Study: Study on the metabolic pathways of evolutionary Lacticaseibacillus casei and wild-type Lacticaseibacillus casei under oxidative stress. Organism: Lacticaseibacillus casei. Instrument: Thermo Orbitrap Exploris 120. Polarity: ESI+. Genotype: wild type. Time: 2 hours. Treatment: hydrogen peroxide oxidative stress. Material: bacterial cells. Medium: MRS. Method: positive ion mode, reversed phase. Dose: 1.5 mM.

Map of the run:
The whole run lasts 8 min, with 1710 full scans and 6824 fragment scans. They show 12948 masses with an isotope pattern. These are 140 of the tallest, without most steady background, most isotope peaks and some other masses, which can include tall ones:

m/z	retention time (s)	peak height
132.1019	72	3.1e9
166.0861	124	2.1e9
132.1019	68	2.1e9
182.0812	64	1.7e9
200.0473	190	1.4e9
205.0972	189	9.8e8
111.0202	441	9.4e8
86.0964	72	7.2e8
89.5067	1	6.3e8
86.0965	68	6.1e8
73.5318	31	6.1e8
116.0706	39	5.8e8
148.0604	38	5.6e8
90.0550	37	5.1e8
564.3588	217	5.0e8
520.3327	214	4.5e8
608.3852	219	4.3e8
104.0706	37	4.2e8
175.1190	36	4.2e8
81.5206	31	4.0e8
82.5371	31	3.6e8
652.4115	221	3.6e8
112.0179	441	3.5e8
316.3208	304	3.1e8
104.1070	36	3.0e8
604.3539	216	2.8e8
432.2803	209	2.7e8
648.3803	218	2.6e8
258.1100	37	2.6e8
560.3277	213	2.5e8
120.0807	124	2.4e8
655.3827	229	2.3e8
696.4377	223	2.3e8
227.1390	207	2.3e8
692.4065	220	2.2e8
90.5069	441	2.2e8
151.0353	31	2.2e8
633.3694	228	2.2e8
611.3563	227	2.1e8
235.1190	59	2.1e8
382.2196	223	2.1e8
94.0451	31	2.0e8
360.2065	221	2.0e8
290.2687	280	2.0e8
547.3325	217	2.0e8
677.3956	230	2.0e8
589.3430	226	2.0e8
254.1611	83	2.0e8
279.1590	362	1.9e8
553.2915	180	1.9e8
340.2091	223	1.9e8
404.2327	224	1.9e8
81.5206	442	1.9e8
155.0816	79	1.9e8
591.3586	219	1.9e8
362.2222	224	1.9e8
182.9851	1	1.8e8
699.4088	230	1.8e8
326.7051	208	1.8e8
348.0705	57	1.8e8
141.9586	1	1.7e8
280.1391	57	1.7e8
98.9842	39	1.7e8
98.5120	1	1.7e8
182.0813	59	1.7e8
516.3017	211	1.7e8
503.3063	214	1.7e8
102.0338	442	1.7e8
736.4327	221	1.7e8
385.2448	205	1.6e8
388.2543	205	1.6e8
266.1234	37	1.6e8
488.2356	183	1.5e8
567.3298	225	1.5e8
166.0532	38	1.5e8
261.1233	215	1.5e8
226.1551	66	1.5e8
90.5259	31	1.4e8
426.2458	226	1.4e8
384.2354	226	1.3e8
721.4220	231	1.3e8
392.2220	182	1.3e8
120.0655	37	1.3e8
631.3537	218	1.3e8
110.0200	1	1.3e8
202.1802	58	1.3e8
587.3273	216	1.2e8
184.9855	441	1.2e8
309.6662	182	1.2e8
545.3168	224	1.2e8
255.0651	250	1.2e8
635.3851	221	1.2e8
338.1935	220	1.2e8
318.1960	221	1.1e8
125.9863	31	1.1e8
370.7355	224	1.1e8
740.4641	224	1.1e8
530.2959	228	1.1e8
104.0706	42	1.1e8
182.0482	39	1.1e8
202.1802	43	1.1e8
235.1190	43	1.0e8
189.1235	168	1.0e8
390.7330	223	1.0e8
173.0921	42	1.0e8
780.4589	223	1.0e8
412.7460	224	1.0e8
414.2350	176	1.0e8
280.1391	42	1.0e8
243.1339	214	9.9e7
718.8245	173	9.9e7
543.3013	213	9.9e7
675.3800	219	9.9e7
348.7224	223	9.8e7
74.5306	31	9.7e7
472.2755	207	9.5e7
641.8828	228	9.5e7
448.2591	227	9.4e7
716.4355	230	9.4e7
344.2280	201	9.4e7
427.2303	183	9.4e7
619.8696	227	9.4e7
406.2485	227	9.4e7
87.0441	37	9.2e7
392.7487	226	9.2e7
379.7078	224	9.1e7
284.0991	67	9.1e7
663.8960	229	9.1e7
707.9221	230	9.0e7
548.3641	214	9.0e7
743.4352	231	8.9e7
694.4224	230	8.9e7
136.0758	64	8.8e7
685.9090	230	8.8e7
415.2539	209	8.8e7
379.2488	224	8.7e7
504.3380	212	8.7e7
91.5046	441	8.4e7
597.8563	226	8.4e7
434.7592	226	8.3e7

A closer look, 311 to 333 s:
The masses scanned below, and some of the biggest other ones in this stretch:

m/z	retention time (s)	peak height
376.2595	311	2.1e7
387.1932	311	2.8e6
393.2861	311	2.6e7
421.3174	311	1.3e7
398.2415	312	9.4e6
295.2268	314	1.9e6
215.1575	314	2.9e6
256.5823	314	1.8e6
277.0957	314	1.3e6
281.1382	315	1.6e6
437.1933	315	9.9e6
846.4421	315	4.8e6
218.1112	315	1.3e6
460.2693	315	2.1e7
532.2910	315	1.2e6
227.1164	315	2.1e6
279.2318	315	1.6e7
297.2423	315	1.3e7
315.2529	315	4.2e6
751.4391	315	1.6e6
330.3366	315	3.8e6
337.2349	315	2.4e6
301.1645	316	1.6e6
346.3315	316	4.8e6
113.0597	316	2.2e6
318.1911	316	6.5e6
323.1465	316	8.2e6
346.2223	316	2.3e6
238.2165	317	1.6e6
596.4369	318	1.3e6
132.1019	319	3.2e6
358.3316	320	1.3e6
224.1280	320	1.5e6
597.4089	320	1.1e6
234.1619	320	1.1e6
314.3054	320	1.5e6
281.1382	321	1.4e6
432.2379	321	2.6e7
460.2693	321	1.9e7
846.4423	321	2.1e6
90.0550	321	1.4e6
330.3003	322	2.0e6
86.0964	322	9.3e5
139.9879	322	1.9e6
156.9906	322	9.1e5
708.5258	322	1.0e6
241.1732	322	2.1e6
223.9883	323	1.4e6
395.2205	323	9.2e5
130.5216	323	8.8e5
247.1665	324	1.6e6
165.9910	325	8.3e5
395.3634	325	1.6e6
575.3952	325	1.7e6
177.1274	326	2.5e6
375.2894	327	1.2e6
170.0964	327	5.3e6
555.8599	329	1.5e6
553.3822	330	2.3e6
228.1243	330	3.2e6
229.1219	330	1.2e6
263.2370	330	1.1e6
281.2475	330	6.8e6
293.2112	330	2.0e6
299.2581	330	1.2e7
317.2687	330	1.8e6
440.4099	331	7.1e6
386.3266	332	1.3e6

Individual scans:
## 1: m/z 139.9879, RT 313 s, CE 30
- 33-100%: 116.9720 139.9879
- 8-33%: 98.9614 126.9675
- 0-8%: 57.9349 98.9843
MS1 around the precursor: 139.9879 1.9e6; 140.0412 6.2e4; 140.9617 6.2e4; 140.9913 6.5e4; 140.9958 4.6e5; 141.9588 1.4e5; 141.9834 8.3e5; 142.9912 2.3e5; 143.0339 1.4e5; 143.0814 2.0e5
Likely inorganic or metal-containing ion.

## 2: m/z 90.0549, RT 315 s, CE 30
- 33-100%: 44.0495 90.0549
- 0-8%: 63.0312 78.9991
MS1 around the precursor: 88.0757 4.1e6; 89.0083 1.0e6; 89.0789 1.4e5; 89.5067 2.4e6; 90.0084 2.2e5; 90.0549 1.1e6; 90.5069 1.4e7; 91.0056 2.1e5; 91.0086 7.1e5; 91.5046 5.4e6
C3H8NO2+; most likely C3H7NO2 as [M+H]+. No structure assigned. The spectrum may be mixed.
Candidates for C3H7NO2 [M+H]+, with the chance of each:
  Alanine, CC(N)C(=O)O, p=27%
  Sarcosine, CNCC(=O)O, p=3%
  other, p=70%
Annotated peaks:
  m/z 44.0495 C2H6N+ (CH2O2 lost)
  m/z 90.0549 C3H8NO2+ (precursor)

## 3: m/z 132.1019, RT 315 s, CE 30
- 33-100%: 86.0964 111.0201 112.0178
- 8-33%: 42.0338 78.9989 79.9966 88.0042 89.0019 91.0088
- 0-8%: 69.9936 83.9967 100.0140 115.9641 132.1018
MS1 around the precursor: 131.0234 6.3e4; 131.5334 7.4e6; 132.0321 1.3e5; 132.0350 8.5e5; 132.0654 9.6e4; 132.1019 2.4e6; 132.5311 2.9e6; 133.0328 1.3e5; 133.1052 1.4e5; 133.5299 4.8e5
Ion formula C6H14NO2+; adduct and structure open. Some main peaks are unassigned, so the spectrum may be mixed. The spectrum may be mixed.

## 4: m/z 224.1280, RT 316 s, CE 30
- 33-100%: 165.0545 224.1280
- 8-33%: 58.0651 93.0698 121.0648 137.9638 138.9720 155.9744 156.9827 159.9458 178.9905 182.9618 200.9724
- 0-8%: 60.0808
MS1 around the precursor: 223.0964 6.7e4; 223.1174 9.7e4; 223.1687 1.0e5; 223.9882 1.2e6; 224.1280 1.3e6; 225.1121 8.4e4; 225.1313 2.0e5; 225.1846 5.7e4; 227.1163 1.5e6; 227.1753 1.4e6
Ion formula C12H18NO3+; adduct and structure open. A better scan would help confirm this.

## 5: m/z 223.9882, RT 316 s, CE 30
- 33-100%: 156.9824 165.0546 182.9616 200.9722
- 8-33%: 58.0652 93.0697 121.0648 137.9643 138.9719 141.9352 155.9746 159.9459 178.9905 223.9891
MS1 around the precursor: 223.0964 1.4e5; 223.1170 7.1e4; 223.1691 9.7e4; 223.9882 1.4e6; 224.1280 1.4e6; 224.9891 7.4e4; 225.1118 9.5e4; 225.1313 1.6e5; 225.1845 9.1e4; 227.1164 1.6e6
Reads as iron adduct ion (FeC7H8N2O3+). The spectrum may be mixed.

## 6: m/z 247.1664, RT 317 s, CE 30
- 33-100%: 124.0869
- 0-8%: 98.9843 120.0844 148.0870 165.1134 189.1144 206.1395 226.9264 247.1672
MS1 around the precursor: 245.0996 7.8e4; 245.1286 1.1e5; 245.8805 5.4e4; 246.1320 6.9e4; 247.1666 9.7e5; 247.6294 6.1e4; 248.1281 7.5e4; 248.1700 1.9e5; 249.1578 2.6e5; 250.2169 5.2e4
Best ion formula, uncertain: C12H19N6+.
Annotated peaks:
  m/z 124.0869 C6H10N3+
  m/z 247.1672 C12H19N6+ (precursor)

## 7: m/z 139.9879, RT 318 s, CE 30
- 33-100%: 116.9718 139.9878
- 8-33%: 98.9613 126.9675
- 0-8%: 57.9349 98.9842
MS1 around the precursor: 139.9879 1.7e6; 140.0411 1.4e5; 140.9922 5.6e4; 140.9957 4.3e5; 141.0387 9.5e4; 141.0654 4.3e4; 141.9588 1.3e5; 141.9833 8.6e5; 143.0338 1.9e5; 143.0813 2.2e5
Likely inorganic or metal-containing ion.

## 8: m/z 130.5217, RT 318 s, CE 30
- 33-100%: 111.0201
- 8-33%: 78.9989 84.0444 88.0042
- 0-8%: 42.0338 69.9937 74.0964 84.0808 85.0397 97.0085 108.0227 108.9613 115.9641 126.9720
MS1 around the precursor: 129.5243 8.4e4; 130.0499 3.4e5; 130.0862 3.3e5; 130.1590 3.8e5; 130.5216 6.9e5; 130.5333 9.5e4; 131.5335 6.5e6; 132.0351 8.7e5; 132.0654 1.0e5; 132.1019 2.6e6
No annotation. The spectrum may be mixed.

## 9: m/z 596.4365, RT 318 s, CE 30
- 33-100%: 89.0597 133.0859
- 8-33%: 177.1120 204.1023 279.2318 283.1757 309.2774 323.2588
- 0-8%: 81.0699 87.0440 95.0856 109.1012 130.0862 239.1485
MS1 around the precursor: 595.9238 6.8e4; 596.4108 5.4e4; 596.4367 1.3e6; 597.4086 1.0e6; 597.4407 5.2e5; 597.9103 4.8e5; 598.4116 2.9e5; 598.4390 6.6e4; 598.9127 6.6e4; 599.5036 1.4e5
C30H62NO10+; most likely C30H58O10 as [M+NH4]+. No structure assigned.
Annotated peaks:
  m/z 81.0699 C6H9+
  m/z 87.0440 C4H7O2+
  m/z 89.0597 C4H9O2+
  m/z 95.0856 C7H11+
  m/z 109.1012 C8H13+
  m/z 133.0859 C6H13O3+
  m/z 177.1120 C8H17O4+
  m/z 204.1023 C12H14NO2+
  m/z 239.1485 C10H23O6+
  m/z 279.2318 C18H31O2+
  m/z 283.1757 C12H27O7+
  m/z 323.2588 C20H35O3+

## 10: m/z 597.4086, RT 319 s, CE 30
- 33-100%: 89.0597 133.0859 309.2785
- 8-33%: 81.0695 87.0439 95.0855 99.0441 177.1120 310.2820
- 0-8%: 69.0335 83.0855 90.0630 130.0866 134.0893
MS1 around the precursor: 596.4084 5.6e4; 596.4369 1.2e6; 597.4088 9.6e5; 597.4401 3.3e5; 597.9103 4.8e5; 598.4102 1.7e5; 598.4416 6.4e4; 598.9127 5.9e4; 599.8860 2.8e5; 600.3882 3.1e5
By mass alone: 133.0859 C6H13O3+, 130.0866 C6H12NO2+, 99.0441 C5H7O2+, 95.0855 C7H11+, 89.0597 C4H9O2+, 87.0439 C4H7O2+, 83.0855 C6H11+, 81.0695 C6H9+, 69.0335 C4H5O+. Possible markers: 133.0859 (polyethylene glycol unit), 89.0597 (polyethylene glycol unit).

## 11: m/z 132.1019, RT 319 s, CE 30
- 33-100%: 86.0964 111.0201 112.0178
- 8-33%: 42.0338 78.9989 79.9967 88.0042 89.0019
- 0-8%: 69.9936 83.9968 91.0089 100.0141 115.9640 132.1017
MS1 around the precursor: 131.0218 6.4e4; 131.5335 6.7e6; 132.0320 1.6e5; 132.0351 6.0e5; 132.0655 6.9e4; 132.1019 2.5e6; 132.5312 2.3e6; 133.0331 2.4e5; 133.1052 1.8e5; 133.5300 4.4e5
Ion formula C6H14NO2+; adduct and structure open. Some main peaks are unassigned, so the spectrum may be mixed. The spectrum may be mixed.

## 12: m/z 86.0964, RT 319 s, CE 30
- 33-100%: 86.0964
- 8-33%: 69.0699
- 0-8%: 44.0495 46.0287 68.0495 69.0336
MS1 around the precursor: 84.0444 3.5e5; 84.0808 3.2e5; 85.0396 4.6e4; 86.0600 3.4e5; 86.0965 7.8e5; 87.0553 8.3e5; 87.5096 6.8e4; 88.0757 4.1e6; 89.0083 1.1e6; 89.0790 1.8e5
C5H12N+; most likely C5H11N as [M+H]+. No structure assigned.
Candidates for C5H11N [M+H]+, with the chance of each:
  Piperidine, C1CCNCC1, p=18%
  2-Methylpyrrolidine, CC1CCCN1, p=3%
  other, p=79%
Annotated peaks:
  m/z 44.0495 C2H6N+ (C3H6 lost)
  m/z 69.0699 C5H9+ (NH3 lost)
  m/z 86.0964 C5H12N+ (precursor)

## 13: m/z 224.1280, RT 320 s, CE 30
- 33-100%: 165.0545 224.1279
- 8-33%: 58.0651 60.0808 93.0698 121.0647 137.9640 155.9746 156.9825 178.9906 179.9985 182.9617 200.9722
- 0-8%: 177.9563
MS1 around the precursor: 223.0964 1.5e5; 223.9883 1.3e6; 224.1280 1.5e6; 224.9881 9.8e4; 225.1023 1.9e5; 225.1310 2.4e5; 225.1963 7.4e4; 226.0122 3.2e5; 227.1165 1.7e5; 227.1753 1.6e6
Best ion formula, uncertain: C12H18NO3+.

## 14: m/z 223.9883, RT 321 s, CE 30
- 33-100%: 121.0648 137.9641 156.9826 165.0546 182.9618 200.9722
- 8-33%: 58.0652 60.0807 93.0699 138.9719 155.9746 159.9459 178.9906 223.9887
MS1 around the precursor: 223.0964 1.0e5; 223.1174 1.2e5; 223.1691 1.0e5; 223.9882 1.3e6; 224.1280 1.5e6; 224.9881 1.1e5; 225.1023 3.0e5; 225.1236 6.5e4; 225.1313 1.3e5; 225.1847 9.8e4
Reads as iron adduct ion (FeC7H8N2O3+). A better scan would help confirm this. The spectrum may be mixed.

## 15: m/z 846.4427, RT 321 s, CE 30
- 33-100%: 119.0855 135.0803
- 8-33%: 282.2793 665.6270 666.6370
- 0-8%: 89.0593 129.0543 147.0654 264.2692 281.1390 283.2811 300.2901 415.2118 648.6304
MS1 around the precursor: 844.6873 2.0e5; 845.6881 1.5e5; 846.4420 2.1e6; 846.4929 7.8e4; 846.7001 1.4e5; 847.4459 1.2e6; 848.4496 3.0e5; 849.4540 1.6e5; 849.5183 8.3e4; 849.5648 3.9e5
Best ion formula, uncertain: C48H64NO12+. This ion alone may not settle the call.
Annotated peaks:
  m/z 119.0855 C9H11+
  m/z 129.0543 C6H9O3+
  m/z 135.0803 C9H11O+
  m/z 147.0654 C6H11O4+
  m/z 264.2692 C18H34N+
  m/z 281.1390 C15H21O5+
  m/z 282.2793 C18H36NO+
  m/z 300.2901 C18H38NO2+

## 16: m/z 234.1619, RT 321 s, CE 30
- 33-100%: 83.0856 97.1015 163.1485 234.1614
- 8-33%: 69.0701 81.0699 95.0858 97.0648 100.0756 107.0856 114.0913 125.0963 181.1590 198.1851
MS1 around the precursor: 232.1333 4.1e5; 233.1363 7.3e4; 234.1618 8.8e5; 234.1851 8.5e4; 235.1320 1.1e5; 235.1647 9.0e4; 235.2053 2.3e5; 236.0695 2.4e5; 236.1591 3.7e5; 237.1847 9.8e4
Best ion formula, uncertain: C12H25ClNO+.
Annotated peaks:
  m/z 69.0701 C5H9+
  m/z 81.0699 C6H9+
  m/z 83.0856 C6H11+
  m/z 95.0858 C7H11+
  m/z 97.0648 C6H9O+
  m/z 97.1015 C7H13+
  m/z 100.0756 C5H10NO+
  m/z 107.0856 C8H11+
  m/z 114.0913 C6H12NO+
  m/z 125.0963 C8H13O+
  m/z 198.1851 C12H24NO+ (HCl lost)
  m/z 234.1614 C12H25ClNO+ (precursor)

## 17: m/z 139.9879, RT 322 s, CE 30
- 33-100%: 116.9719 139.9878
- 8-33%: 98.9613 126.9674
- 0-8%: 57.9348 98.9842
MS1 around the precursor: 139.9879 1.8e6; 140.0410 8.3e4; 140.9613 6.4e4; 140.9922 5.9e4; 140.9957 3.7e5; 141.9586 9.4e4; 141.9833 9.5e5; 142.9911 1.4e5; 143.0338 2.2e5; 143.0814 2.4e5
Likely inorganic or metal-containing ion.

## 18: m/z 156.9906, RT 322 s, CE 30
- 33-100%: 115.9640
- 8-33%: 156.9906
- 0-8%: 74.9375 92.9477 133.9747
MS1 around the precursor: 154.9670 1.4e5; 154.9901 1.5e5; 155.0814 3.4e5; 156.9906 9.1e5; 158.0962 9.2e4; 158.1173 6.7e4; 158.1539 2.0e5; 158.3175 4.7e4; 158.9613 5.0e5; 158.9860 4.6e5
Likely inorganic or metal-containing ion.

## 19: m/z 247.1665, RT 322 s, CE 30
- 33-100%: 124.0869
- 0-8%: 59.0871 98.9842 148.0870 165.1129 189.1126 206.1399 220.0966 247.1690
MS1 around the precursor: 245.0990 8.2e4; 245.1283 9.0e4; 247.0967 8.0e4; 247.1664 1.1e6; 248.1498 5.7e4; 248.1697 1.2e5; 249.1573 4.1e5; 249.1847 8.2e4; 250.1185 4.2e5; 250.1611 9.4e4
Best ion formula, uncertain: C12H19N6+.
Annotated peaks:
  m/z 124.0869 C6H10N3+
  m/z 165.1129 C8H13N4+ (C4H6N2 lost)
  m/z 247.1690 C12H19N6+ (precursor)

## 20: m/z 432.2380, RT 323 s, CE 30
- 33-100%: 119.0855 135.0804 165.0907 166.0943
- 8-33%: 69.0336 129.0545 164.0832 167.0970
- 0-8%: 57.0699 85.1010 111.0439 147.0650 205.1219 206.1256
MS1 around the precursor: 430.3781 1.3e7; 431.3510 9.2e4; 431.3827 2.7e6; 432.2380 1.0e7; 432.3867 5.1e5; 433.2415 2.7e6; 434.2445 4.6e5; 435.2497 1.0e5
C24H34NO6+; most likely C24H30O6 as [M+NH4]+. No structure assigned.
Annotated peaks:
  m/z 57.0699 C4H9+
  m/z 69.0336 C4H5O+
  m/z 111.0439 C6H7O2+
  m/z 119.0855 C9H11+
  m/z 129.0545 C6H9O3+
  m/z 135.0804 C9H11O+
  m/z 147.0650 C6H11O4+
  m/z 164.0832 C10H12O2+•
  m/z 165.0907 C10H13O2+
  m/z 205.1219 C13H17O2+

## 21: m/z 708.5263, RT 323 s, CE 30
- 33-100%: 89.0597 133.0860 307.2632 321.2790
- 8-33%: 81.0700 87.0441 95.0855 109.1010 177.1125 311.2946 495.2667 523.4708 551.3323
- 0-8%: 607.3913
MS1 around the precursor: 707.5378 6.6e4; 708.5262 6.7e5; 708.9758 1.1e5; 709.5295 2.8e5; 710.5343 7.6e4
Ranked ion formulas (unconfirmed): C37H74NO11+, score 0.79. Top candidate: [M+NH4]+ of C37H70O11. If C37H74NO11+: fragments: 523.4708 C33H63O4+, 321.2790 C21H37O2+, 311.2946 C20H39O2+, 307.2632 C20H35O2+, 109.1010 C8H13+, 95.0855 C7H11+, 87.0441 C4H7O2+, 81.0700 C6H9+.

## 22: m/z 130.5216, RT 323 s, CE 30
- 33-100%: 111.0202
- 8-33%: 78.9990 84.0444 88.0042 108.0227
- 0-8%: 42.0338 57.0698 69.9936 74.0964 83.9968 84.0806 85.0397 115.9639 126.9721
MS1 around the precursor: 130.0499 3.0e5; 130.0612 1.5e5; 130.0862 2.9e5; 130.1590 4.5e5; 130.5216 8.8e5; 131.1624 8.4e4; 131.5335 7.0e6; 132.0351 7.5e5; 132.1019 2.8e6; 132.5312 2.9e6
Not annotated. The spectrum may be mixed.

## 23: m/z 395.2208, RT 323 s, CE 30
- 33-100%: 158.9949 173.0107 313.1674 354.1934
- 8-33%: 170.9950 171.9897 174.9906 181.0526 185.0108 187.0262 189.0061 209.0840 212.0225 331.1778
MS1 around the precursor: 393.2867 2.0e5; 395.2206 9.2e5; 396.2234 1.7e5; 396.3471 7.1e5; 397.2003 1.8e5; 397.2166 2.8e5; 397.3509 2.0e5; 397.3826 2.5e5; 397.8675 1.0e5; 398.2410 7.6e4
No annotation.

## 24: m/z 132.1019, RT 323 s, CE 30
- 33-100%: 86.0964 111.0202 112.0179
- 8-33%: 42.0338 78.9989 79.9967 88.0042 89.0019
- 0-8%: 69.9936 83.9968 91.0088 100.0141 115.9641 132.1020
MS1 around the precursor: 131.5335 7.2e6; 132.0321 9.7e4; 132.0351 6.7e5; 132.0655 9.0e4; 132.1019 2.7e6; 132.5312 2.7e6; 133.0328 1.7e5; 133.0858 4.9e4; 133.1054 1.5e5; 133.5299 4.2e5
Ion formula C6H14NO2+; adduct and structure open. Some main peaks are unassigned, so the spectrum may be mixed. The spectrum may be mixed.

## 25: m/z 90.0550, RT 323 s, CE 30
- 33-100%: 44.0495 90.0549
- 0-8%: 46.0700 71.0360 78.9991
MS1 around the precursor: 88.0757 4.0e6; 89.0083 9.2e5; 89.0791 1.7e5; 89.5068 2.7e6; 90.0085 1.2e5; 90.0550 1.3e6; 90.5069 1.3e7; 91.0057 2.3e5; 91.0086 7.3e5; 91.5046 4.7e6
C3H8NO2+; most likely C3H7NO2 as [M+H]+. No structure assigned. The spectrum may be mixed.
Candidates for C3H7NO2 [M+H]+, with the chance of each:
  beta-Alanine, NCCC(=O)O, p=17%
  Alanine, CC(N)C(=O)O, p=3%
  other, p=80%
Annotated peaks:
  m/z 44.0495 C2H6N+ (CH2O2 lost)
  m/z 90.0549 C3H8NO2+ (precursor)

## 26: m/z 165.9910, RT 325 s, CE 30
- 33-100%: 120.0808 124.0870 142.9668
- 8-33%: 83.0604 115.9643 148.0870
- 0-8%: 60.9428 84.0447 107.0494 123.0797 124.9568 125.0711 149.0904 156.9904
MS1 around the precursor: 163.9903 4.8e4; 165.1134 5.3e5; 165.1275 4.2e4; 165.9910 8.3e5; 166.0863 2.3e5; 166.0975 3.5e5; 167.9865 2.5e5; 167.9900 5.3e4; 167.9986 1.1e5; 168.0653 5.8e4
Unassigned.

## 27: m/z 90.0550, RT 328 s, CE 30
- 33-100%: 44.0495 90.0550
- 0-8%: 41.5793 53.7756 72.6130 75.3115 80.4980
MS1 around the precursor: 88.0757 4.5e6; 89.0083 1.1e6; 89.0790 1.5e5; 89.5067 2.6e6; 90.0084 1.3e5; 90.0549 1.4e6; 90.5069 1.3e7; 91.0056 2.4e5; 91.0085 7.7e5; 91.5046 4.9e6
Ion formula C3H8NO2+; adduct and structure open. A better scan would help confirm this. The spectrum may be mixed.
Candidates for C3H7NO2 [M+H]+, with the chance of each:
  Alanine, CC(N)C(=O)O, p=25%
  other, p=75%
Annotated peaks:
  m/z 44.0495 C2H6N+ (CH2O2 lost)
  m/z 90.0550 C3H8NO2+ (precursor)

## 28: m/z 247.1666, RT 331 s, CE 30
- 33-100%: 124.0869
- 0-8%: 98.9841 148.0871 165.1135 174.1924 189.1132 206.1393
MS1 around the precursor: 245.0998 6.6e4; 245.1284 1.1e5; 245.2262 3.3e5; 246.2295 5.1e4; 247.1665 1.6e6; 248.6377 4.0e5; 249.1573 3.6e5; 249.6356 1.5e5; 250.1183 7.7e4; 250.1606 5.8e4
Best ion formula, uncertain: C12H19N6+.
Annotated peaks:
  m/z 124.0869 C6H10N3+

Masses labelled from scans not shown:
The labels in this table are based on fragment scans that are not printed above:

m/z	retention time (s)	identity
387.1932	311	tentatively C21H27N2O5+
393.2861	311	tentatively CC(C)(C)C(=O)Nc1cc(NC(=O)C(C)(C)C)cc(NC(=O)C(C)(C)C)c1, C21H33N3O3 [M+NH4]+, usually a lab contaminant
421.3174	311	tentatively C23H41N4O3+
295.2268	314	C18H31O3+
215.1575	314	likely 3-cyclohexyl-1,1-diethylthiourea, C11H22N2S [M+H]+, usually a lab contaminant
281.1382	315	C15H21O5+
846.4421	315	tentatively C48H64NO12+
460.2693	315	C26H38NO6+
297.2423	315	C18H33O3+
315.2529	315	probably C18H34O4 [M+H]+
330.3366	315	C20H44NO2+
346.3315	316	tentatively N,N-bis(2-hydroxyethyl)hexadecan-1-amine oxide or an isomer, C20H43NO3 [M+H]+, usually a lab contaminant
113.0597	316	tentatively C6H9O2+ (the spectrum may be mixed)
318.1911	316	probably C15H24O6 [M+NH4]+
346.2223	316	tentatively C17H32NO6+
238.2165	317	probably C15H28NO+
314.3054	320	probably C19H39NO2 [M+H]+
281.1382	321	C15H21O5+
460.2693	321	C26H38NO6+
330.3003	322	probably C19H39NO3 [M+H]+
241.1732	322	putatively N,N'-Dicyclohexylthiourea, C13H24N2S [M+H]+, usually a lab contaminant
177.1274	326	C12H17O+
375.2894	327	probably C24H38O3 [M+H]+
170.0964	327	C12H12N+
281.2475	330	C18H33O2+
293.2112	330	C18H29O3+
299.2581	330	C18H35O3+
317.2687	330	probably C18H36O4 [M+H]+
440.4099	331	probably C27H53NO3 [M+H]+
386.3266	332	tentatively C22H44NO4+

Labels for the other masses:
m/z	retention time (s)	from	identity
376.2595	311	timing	probably [M+H]+ of the molecule that gives 393.2861 (C21H33N3O3), usually a lab contaminant
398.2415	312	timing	probably [M+Na]+ of the molecule that gives 393.2861 (C21H33N3O3), usually a lab contaminant
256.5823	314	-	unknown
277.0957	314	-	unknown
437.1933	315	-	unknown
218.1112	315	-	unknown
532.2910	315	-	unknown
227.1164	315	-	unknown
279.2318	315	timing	probably [M+H-2H2O]+ of the molecule that gives 315.2529 (C18H34O4)
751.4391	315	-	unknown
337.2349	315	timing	probably [M+Na]+ of the molecule that gives 315.2529 (C18H34O4)
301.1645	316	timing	probably [M+H]+ of the molecule that gives 318.1911 (C15H24O6)
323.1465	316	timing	probably [M+Na]+ of the molecule that gives 318.1911 (C15H24O6)
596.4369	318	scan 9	probably C30H58O10 [M+NH4]+
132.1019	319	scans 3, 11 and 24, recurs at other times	probably C6H14NO2+ (the spectrum may be mixed) (perhaps background, or a peak's tail)
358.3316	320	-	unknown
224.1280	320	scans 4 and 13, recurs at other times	probably C12H18NO3+ (perhaps background, or a peak's tail)
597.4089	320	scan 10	unknown
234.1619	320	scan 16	tentatively C12H25ClNO+
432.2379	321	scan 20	probably C24H30O6 [M+NH4]+
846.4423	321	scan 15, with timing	probably [2M+NH4]+ of the molecule that gives 432.2379 (C24H30O6)
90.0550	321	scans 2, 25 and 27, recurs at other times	probably C3H7NO2 [M+H]+ (the spectrum may be mixed) (perhaps background, or a peak's tail)
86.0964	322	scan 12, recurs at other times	probably C5H11N [M+H]+ (perhaps background, or a peak's tail)
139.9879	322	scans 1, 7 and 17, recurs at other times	probably an inorganic or metal-containing ion (perhaps background, or a peak's tail)
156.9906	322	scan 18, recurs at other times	probably an inorganic or metal-containing ion (perhaps background, or a peak's tail)
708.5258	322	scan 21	unknown
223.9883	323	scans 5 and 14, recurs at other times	probably an iron adduct ion (perhaps background, or a peak's tail)
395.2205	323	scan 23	unknown
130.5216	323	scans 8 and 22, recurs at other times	unknown (perhaps background, or a peak's tail)
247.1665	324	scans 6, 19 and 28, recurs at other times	tentatively C12H19N6+ (perhaps background, or a peak's tail)
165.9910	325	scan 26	unknown
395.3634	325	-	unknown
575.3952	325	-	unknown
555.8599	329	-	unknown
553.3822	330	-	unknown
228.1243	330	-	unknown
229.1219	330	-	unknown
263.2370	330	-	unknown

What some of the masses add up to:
- At 311 s, 3 masses probably come from one molecule, tentatively CC(C)(C)C(=O)Nc1cc(NC(=O)C(C)(C)C)cc(NC(=O)C(C)(C)C)c1 (C21H33N3O3), usually a lab contaminant: 393.2861 [M+NH4]+, 376.2595 [M+H]+ and 398.2415 [M+Na]+.
- At 315 s, 3 masses probably come from one molecule, C18H34O4: 315.2529 [M+H]+, 337.2349 [M+Na]+ and 279.2318 [M+H-2H2O]+.
- At 316 s, 3 masses probably come from one molecule, C15H24O6: 318.1911 [M+NH4]+, 301.1645 [M+H]+ and 323.1465 [M+Na]+.
- At 321 s, 2 masses probably come from one molecule, C24H30O6: 432.2379 [M+NH4]+ and 846.4423 [2M+NH4]+.